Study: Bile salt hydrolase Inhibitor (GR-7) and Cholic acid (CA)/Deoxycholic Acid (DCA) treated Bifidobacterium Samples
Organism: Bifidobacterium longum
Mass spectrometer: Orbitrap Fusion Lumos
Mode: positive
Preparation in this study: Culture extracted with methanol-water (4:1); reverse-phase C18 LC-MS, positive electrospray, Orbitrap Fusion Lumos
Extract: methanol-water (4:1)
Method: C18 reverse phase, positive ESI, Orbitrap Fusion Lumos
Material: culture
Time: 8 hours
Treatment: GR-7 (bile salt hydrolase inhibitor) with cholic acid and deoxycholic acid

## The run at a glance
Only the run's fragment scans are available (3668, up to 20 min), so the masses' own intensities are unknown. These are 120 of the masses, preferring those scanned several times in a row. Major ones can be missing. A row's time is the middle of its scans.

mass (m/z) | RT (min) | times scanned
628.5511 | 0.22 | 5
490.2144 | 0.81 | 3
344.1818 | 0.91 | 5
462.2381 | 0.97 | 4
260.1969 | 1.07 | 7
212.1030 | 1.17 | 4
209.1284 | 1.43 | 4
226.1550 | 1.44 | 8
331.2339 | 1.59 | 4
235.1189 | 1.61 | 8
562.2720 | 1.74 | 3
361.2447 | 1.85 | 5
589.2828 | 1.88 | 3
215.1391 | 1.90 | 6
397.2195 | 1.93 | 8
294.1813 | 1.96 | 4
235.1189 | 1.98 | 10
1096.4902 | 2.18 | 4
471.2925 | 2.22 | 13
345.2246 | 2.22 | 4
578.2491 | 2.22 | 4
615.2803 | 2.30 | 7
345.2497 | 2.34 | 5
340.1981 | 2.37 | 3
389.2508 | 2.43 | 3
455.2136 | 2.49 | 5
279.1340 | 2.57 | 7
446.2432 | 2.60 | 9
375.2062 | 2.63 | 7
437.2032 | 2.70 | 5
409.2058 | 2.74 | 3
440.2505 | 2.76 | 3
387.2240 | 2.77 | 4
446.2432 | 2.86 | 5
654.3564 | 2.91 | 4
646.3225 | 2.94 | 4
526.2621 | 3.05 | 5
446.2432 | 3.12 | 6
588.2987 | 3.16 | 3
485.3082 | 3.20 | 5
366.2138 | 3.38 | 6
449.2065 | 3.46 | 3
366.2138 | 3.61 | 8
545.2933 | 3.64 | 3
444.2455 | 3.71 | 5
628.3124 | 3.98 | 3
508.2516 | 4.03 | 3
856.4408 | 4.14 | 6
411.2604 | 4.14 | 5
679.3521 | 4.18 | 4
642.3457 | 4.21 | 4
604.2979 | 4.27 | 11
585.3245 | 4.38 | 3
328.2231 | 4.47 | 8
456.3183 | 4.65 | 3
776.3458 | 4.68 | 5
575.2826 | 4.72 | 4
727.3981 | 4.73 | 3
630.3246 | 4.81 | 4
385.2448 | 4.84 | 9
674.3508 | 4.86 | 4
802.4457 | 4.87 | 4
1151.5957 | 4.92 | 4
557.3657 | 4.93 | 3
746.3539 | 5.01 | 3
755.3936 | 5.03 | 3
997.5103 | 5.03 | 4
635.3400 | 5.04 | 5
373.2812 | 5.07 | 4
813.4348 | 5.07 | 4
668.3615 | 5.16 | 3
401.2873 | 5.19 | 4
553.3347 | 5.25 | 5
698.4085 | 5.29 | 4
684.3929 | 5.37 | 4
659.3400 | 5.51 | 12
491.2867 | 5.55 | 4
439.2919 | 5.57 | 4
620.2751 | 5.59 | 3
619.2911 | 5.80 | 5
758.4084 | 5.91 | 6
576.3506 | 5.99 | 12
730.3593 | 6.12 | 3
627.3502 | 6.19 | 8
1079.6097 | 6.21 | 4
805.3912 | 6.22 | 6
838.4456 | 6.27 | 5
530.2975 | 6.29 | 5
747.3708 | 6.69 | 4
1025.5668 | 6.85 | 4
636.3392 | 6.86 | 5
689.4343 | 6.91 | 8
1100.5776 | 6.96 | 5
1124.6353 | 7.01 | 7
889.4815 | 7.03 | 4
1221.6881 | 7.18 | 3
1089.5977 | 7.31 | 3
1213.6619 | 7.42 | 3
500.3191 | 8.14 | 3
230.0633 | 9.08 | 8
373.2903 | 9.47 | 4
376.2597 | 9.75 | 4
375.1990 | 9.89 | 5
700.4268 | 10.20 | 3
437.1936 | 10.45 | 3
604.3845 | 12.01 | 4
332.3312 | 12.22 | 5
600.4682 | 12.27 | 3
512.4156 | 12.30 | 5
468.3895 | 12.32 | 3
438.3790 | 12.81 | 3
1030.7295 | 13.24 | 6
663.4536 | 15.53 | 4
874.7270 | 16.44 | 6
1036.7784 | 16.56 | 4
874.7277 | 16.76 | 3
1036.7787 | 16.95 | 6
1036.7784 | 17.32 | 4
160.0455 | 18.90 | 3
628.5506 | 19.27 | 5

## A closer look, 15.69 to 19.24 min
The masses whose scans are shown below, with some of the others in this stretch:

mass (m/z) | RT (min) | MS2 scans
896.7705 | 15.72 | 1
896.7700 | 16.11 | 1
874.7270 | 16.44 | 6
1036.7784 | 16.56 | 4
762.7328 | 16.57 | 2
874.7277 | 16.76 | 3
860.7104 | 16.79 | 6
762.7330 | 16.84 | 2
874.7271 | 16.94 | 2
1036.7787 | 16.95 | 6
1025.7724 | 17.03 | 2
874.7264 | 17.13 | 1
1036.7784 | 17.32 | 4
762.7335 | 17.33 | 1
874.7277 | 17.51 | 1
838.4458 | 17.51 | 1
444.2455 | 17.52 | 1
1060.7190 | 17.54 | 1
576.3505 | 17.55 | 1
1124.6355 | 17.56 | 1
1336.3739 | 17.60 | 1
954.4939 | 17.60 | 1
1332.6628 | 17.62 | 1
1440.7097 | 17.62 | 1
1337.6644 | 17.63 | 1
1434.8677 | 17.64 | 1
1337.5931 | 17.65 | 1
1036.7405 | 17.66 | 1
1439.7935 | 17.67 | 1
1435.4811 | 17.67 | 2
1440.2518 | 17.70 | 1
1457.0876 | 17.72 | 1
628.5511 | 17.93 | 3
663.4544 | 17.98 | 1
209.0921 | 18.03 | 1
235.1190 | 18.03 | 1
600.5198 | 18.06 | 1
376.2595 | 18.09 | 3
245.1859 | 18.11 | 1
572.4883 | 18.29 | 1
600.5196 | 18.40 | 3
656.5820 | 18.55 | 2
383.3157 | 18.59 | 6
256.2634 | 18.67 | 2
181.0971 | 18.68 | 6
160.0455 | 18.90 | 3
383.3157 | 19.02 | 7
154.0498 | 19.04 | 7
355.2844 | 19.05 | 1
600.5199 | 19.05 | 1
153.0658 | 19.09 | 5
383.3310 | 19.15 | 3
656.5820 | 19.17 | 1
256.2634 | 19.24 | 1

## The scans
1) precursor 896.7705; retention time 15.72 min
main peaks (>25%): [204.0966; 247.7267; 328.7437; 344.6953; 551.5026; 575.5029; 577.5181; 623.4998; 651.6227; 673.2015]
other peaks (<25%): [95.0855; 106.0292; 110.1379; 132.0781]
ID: Peaks explained: 577.5181 C37H69O4+, 575.5029 C37H67O4+, 551.5026 C35H67O4+, 95.0855 C7H11+. [M+NH4]+ of TG 54:6, C57H98O6 (rule-based lipid annotation).

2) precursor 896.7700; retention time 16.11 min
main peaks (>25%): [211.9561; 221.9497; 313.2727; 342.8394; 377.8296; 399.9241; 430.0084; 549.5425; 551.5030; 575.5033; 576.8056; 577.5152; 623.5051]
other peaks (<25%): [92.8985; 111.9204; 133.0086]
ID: triacylglycerol; TG 54:6; C57H98O6; [M+NH4]+.

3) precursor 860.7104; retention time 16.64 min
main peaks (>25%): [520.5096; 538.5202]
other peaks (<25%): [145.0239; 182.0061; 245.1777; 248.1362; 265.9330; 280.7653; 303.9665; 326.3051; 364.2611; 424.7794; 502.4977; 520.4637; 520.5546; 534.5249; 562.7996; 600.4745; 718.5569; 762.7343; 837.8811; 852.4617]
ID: Mass differences fit H3PO4 to 762.7343. Assigned ions: 762.7343 C49H96NO4+, 538.5202 C34H68NO3+, 520.5096 C34H66NO2+. Tentative composition C49H99NO8P+. (p = 0.83)

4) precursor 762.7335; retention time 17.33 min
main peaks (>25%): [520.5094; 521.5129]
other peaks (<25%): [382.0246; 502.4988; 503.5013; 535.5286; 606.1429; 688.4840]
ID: Tentative composition C49H96NO4+. This scan alone may not settle the call.

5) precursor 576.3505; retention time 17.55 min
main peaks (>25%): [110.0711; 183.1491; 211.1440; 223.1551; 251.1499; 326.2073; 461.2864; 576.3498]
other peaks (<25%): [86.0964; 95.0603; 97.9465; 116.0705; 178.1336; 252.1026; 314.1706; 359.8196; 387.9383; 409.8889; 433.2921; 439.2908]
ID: Peaks explained: 326.2073 C16H28N3O4+, 251.1499 C12H19N4O2+, 223.1551 C11H19N4O+, 211.1440 C11H19N2O2+, 183.1491 C10H19N2O+, 110.0711 C5H8N3+. Ion C28H46N7O6+, likely [M+H]+ of C28H45N7O6; structure open. (p = 0.96). Likely class: Polypeptides.
Structure candidates for C28H45N7O6 [M+H]+, most likely first: CC(C)CC(NC(=O)C1CCCN1C(=O)C(CC(C)C)NC(=O)C(N)Cc1cnc[nH]1)C(=O)N1CCCC1C(=O)O (0.13); CCC(C)C(NC(=O)C1CCCN1C(=O)C(NC(=O)C(N)Cc1cnc[nH]1)C(C)CC)C(=O)N1CCCC1C(=O)O (in silico) (0.04); CCC(C)C(NC(=O)C(N)Cc1cnc[nH]1)C(=O)N1CCCC1C(=O)NC(CC(C)C)C(=O)N1CCCC1C(=O)O (in silico) (0.03); not listed (0.80)

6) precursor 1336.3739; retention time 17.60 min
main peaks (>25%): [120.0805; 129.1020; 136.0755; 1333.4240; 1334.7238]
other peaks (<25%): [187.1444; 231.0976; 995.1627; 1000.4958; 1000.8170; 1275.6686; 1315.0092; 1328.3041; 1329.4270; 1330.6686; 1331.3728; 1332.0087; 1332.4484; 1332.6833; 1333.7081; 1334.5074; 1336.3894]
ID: By mass alone: 136.0755 C8H10NO+, 129.1020 C6H13N2O+, 120.0805 C8H10N+.

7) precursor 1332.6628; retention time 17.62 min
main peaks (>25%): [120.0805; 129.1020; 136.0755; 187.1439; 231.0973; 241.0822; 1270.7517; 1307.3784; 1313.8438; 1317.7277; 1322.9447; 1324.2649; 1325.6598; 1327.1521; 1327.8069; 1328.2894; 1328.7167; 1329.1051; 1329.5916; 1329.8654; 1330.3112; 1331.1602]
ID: By mass alone: 136.0755 C8H10NO+, 129.1020 C6H13N2O+, 120.0805 C8H10N+.

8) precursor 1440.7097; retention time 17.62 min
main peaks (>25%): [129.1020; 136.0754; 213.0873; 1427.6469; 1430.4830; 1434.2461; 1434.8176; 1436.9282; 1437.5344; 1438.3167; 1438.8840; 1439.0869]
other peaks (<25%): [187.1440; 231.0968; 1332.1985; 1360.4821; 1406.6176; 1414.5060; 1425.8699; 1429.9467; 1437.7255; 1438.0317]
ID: By mass alone: 136.0754 C8H10NO+, 129.1020 C6H13N2O+.

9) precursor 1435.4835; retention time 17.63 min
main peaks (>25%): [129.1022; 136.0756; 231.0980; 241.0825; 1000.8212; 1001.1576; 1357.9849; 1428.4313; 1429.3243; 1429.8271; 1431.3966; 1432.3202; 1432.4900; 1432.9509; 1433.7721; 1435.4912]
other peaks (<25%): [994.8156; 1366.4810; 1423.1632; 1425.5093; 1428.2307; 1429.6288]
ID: By mass alone: 136.0756 C8H10NO+, 129.1022 C6H13N2O+.

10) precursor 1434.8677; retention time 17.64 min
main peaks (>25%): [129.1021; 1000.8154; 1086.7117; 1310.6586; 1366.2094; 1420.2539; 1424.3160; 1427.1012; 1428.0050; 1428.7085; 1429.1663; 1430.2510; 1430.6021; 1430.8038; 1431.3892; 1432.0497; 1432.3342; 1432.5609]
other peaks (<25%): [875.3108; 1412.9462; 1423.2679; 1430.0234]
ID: By mass alone: 129.1021 C6H13N2O+.

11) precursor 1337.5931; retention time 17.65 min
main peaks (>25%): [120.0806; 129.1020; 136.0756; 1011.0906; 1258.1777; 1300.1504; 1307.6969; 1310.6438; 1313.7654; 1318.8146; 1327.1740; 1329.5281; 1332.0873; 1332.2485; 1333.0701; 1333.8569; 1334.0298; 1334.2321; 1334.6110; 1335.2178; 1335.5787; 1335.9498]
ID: By mass alone: 136.0756 C8H10NO+, 129.1020 C6H13N2O+, 120.0806 C8H10N+.

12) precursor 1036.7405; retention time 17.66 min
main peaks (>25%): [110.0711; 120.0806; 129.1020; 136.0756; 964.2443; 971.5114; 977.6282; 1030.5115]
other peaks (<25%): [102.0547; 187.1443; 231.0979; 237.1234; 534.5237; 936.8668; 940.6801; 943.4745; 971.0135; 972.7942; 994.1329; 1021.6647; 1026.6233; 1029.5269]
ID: By mass alone: 136.0756 C8H10NO+, 129.1020 C6H13N2O+, 120.0806 C8H10N+, 110.0711 C5H8N3+, 102.0547 C4H8NO2+.

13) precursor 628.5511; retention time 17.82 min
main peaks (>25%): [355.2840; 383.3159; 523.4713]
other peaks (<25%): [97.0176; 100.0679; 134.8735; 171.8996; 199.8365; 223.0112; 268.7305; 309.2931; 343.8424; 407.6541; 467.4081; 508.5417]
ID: Ion C37H74NO6+, likely [M+NH4]+ of C37H70O6; structure open. (p = 1.00) Likely class: Glycerolipids.

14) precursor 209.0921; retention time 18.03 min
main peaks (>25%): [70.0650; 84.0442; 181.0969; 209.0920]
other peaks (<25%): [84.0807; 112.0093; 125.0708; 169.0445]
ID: Peaks explained: 181.0969 C9H13N2O2+, 125.0708 C6H9N2O+, 84.0442 C4H6NO+, 70.0650 C4H8N+. Ion formula C10H13N2O3+; adduct and structure open. (p = 1.00). Likely class: Carboxylic acids and derivatives.
Structure candidates, most likely first: 1,7-diazatricyclo[7.3.0.03,7]dodecane-2,6,8-trione, O=C1C2CCC(=O)N2C(=O)C2CCCN12 as [M+H]+ (0.21); Cyclo(Pro-Glu), O=C(O)CCC1NC(=O)C2CCCN2C1=O as [M+H-H2O]+ (0.10); PyroGlu-Pro, O=C1CCC(C(=O)N2CCCC2C(=O)O)N1 as [M+H-H2O]+ (0.06); not listed (0.63)

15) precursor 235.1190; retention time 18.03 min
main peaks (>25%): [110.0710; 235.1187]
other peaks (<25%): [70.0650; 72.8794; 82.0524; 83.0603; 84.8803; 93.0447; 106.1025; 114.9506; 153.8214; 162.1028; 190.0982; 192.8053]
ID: Characteristic ions: 110.0710 histidine immonium, 70.0650 pyrrolinium (proline/pyrrolidine immonium). Level 3: C11H14N4O2 | [M+H]+ | Cyclo(his-pro) or isomer | c1ncc(CC2NC(=O)C3CCCN3C2=O)[nH]1. Compound class: Carboxylic acids and derivatives.

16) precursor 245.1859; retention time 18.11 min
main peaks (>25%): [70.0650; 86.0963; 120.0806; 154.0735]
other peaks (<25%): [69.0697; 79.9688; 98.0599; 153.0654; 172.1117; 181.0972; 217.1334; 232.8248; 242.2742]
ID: Assigned product ions: 120.0806 C8H10N+, 98.0599 C5H8NO+, 86.0963 C5H12N+, 70.0650 C4H8N+. Ion C12H25N2O3+, likely [M+H]+ of C12H24N2O3; structure open. (p = 0.98). Likely class: Carboxylic acids and derivatives.
Structure candidates for C12H24N2O3 [M+H]+, most likely first: Isoleucylisoleucine, CCC(C)C(N)C(=O)NC(C(=O)O)C(C)CC (0.08); H-Leu-Ile-OH, CCC(C)C(NC(=O)C(N)CC(C)C)C(=O)O (0.06); Leucylleucine, CC(C)CC(N)C(=O)NC(CC(C)C)C(=O)O (0.05); H-Ile-Leu-OH, CCC(C)C(N)C(=O)NC(CC(C)C)C(=O)O (0.04); not listed (0.77)

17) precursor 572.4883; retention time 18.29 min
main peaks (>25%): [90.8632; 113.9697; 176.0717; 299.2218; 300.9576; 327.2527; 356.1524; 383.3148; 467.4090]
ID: Assigned ions: 467.4090 C29H55O4+, 327.2527 C19H35O4+. [M+NH4]+ of TG 30:0, C33H62O6 (rule-based lipid annotation). Only the total of carbons and double bonds is known.

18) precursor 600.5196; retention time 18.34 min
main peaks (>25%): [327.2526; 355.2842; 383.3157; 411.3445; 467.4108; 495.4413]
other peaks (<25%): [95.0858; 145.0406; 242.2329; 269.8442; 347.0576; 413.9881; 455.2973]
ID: Ion formula C35H70NO6+; adduct and structure open. (p = 1.00) Likely class: Glycerolipids.

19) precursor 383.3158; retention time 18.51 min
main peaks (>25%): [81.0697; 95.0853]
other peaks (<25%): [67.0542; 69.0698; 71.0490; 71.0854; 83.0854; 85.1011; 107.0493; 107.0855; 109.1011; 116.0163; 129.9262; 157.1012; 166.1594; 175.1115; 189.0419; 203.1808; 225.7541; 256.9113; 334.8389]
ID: Ion formula C23H43O4+; adduct and structure open. May be an in-source fragment. (p = 0.99)

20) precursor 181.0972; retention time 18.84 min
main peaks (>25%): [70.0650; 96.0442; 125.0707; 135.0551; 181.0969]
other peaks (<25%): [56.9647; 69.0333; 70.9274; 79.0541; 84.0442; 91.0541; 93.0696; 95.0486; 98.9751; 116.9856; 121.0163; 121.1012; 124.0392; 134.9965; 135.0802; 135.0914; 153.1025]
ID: Ion formula C9H13N2O2+; adduct and structure open. (p = 0.97)

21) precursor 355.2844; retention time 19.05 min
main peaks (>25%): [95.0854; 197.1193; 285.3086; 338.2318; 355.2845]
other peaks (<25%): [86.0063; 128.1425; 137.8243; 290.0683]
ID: Tentative composition C21H39O4+.

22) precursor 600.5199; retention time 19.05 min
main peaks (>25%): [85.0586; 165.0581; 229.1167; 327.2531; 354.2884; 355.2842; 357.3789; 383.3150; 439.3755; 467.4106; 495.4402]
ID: Assigned product ions: 495.4402 C31H59O4+, 355.2842 C21H39O4+, 327.2531 C19H35O4+. Ion formula C35H70NO6+; adduct and structure open. (p = 1.00) Likely class: Glycerolipids.

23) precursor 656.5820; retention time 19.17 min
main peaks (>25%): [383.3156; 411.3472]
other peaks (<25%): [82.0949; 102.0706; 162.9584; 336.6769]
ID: Ion C39H78NO6+, likely [M+NH4]+ of C39H74O6; structure open. (p = 0.95) Likely class: Glycerolipids.

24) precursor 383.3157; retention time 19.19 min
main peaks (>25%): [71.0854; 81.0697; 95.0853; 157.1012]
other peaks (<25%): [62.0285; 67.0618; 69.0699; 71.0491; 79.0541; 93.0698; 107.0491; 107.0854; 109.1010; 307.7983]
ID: Fragment formulas: 157.1012 C12H13+, 95.0853 C7H11+, 81.0697 C6H9+, 71.0854 C5H11+. Ion formula C23H43O4+; adduct and structure open. May be an in-source fragment. (p = 0.99)

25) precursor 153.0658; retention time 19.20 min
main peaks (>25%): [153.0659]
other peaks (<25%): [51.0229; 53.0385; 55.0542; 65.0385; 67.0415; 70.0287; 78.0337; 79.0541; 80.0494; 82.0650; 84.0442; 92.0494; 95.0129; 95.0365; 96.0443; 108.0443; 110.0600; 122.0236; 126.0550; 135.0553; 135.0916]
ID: [M+H]+ of C7H8N2O2: N1-Methyl-2-pyridone-5-carboxamide, Cn1cc(C(N)=O)ccc1=O, or an isomer much like it. (p = 0.97). Likely class: Pyridines and derivatives.
Structure candidates for C7H8N2O2 [M+H]+, most likely first: N1-Methyl-2-pyridone-5-carboxamide, Cn1cc(C(N)=O)ccc1=O (0.48); not listed (0.52)

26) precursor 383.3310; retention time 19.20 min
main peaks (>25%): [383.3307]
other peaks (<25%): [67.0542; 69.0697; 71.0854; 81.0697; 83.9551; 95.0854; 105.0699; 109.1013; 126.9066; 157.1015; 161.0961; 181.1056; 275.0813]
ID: Ion formula C27H43O+; adduct and structure open. (p = 1.00) Likely class: Steroids and steroid derivatives.

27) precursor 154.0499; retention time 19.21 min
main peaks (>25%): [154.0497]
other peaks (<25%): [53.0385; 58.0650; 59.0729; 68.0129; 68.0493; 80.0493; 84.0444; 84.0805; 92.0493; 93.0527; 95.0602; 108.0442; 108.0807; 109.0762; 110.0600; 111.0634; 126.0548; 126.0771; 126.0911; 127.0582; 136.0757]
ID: Ion C7H8NO3+, likely [M+H]+ of C7H7NO3; structure open. (p = 0.94)

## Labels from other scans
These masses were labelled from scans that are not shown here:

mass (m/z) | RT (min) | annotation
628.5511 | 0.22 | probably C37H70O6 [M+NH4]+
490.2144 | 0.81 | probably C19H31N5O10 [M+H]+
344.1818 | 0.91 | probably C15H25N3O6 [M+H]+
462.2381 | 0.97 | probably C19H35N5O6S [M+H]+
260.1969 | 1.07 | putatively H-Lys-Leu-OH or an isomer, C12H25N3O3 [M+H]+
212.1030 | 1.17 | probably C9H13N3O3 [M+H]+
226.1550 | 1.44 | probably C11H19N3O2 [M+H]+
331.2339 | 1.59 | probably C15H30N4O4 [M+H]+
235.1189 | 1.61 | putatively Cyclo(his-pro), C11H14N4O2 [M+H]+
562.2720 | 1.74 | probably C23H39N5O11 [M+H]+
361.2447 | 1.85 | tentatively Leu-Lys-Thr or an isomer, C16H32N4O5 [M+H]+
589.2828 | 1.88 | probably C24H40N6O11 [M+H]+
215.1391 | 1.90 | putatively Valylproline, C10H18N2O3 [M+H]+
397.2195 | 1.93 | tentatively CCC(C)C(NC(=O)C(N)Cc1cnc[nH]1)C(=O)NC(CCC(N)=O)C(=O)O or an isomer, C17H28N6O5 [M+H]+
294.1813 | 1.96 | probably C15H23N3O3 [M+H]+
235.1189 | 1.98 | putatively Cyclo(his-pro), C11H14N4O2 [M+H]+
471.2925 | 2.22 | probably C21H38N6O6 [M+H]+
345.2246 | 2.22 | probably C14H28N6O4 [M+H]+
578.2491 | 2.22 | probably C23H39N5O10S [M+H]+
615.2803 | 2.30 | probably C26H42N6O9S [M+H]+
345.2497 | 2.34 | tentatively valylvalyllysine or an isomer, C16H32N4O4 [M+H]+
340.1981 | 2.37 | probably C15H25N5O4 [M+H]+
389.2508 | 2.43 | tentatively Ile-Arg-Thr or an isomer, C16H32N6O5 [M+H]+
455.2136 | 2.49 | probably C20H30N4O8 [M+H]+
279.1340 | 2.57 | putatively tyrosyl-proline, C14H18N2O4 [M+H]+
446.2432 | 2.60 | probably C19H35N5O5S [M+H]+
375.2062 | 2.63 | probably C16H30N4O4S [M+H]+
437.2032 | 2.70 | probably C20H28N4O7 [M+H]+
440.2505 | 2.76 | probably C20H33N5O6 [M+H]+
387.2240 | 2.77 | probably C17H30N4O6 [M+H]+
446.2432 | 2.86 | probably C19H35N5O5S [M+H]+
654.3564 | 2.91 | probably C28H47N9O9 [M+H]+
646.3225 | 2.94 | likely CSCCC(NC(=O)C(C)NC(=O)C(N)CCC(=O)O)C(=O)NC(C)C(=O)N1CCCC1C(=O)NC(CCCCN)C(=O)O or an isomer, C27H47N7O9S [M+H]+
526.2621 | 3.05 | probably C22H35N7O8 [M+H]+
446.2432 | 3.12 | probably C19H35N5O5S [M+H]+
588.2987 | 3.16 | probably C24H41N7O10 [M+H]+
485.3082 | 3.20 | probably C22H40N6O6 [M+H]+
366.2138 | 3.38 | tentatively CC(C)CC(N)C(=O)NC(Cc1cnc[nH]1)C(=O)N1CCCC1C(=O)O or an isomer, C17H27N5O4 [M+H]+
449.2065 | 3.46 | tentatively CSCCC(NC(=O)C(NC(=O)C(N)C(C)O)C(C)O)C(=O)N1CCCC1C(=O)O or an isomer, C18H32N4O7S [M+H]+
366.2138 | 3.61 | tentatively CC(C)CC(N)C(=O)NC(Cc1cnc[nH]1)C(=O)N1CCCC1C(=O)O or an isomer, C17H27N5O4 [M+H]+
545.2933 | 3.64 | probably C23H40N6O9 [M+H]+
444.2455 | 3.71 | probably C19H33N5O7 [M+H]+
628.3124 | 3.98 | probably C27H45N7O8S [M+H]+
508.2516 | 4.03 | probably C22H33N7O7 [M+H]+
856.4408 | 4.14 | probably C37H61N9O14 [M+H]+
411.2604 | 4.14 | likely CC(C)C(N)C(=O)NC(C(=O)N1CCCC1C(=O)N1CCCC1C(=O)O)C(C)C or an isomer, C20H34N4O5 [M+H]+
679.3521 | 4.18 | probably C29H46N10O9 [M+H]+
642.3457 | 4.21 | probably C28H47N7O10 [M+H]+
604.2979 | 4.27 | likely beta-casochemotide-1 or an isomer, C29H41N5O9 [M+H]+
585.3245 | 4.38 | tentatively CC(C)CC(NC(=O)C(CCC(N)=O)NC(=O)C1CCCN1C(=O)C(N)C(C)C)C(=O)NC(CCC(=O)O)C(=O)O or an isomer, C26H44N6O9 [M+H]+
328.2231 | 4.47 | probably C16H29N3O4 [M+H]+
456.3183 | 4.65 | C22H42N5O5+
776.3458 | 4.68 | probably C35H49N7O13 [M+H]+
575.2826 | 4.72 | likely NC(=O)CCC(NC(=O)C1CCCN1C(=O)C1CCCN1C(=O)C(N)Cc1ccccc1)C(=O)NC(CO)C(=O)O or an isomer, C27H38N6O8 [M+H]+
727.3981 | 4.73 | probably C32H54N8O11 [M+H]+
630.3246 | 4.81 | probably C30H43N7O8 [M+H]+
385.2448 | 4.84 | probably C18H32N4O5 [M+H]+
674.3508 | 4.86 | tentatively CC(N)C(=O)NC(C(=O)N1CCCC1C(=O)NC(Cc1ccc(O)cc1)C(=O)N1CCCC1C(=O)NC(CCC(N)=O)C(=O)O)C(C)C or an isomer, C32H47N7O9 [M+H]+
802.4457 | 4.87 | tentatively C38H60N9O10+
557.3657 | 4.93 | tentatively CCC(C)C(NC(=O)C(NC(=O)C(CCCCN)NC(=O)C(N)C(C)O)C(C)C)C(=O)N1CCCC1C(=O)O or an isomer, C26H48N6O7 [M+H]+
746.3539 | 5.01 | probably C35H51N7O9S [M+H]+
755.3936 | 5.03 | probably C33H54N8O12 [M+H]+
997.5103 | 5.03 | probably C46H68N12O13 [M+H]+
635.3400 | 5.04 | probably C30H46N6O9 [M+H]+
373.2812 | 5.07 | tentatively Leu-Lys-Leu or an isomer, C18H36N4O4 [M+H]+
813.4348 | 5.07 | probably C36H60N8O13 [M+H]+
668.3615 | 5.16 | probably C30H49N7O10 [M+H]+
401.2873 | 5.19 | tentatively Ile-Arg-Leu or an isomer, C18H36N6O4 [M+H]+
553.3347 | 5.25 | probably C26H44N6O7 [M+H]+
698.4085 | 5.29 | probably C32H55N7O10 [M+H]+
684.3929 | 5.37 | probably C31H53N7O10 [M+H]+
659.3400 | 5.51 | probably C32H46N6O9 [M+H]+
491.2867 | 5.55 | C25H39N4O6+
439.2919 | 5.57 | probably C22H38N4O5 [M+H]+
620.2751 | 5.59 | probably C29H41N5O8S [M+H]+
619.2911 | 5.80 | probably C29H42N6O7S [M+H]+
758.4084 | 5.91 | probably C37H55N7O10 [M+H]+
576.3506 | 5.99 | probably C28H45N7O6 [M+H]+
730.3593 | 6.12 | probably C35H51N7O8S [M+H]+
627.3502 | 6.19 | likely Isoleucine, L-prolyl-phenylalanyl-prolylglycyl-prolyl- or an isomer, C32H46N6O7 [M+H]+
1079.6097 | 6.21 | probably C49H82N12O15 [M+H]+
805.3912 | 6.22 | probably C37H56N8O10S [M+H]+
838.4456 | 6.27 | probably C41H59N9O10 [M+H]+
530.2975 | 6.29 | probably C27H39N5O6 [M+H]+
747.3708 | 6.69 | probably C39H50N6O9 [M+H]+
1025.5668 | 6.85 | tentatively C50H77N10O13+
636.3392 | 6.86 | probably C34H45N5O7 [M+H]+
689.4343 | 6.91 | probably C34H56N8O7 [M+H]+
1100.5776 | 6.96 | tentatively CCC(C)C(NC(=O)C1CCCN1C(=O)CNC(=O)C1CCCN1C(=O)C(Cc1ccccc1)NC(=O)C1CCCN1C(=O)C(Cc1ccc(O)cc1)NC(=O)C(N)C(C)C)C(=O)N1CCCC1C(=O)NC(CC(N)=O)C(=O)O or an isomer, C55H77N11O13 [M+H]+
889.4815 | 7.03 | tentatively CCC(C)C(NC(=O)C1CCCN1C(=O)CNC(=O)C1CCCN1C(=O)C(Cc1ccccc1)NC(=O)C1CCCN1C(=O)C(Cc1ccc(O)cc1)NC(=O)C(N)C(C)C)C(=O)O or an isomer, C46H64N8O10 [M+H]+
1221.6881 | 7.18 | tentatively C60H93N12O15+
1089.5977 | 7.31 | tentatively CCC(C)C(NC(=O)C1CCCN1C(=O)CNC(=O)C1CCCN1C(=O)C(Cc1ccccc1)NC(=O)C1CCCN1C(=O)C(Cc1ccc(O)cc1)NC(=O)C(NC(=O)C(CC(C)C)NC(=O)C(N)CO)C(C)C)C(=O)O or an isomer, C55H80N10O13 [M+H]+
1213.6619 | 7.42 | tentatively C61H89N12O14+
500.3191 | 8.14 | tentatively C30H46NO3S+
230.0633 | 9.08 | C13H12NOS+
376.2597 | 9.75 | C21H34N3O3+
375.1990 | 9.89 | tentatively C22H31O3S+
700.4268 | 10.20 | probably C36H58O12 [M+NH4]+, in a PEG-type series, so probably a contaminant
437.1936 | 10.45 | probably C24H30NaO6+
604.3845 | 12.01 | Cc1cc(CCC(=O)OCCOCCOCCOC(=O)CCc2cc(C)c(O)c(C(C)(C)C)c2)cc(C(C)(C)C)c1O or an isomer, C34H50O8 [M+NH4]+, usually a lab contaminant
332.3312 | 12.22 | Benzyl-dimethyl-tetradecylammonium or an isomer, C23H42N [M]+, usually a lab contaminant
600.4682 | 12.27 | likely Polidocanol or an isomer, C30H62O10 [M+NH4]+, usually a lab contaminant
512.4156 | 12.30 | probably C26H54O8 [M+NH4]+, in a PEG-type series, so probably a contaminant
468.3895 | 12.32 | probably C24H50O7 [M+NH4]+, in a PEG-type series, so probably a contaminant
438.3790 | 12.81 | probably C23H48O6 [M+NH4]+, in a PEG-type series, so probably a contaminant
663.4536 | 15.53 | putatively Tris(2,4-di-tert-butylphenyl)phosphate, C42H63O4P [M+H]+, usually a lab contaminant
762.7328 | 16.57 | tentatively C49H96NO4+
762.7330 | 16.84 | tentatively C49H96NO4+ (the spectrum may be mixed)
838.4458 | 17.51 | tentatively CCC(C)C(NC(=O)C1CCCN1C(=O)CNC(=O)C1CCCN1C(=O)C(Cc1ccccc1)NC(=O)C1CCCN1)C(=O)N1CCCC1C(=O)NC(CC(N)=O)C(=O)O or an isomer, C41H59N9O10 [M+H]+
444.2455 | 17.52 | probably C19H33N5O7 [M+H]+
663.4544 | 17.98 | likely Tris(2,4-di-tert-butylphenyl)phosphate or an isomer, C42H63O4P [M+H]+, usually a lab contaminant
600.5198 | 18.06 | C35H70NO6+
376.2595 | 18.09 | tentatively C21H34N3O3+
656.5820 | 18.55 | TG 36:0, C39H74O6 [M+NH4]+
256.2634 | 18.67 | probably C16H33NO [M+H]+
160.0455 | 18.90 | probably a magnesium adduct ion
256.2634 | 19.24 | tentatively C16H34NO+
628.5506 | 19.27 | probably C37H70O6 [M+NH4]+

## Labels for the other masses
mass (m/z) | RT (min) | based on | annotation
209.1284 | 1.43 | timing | probably [M+H-NH3]+ of the molecule that gives 226.1550 (C11H19N3O2)
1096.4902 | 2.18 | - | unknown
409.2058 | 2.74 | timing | probably [M+Na]+ of the molecule that gives 387.2240 (C17H30N4O6)
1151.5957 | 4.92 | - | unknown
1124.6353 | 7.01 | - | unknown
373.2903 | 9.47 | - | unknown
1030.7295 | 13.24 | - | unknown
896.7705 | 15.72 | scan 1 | TG 54:6, C57H98O6 [M+NH4]+
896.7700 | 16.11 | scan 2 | TG 54:6, C57H98O6 [M+NH4]+
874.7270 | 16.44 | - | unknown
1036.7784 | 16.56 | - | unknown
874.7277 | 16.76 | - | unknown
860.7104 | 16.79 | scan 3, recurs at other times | tentatively C49H99NO8P+ (perhaps background, or a peak's tail)
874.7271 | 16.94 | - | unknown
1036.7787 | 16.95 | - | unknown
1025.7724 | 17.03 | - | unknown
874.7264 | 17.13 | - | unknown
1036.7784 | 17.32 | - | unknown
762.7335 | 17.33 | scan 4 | tentatively C49H96NO4+
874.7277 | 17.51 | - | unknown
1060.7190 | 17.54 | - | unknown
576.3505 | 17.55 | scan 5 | probably C28H45N7O6 [M+H]+
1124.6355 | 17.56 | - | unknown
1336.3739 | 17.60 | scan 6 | unknown
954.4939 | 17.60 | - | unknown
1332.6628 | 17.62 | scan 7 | unknown
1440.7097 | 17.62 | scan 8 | unknown
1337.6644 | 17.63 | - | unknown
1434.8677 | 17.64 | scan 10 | unknown
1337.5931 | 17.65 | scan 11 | unknown
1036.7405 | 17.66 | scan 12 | unknown
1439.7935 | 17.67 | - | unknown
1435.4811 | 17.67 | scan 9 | unknown
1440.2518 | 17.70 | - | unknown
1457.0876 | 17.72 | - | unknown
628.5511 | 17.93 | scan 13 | probably C37H70O6 [M+NH4]+
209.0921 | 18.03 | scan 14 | C10H13N2O3+
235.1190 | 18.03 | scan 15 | tentatively Cyclo(his-pro) or an isomer, C11H14N4O2 [M+H]+
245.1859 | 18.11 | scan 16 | probably C12H24N2O3 [M+H]+
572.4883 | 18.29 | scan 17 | TG 30:0, C33H62O6 [M+NH4]+
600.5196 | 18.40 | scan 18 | C35H70NO6+
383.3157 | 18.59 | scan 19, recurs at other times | C23H43O4+ (perhaps background, or a peak's tail)
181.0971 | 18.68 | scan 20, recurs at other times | C9H13N2O2+ (perhaps background, or a peak's tail)
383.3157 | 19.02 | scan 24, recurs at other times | C23H43O4+ (perhaps background, or a peak's tail)
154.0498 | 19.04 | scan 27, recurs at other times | probably C7H7NO3 [M+H]+ (perhaps background, or a peak's tail)
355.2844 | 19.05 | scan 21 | tentatively C21H39O4+
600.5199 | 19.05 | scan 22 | C35H70NO6+
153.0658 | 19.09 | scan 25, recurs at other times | N1-Methyl-2-pyridone-5-carboxamide or an isomer, C7H8N2O2 [M+H]+ (perhaps background, or a peak's tail)
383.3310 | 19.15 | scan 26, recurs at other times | C27H43O+ (perhaps background, or a peak's tail)
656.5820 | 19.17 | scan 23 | probably C39H74O6 [M+NH4]+

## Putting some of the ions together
- At 1.44 min, 2 masses probably come from one molecule, C11H19N3O2: 226.1550 [M+H]+ and 209.1284 [M+H-NH3]+.
- At 2.77 min, 2 masses probably come from one molecule, C17H30N4O6: 387.2240 [M+H]+ and 409.2058 [M+Na]+.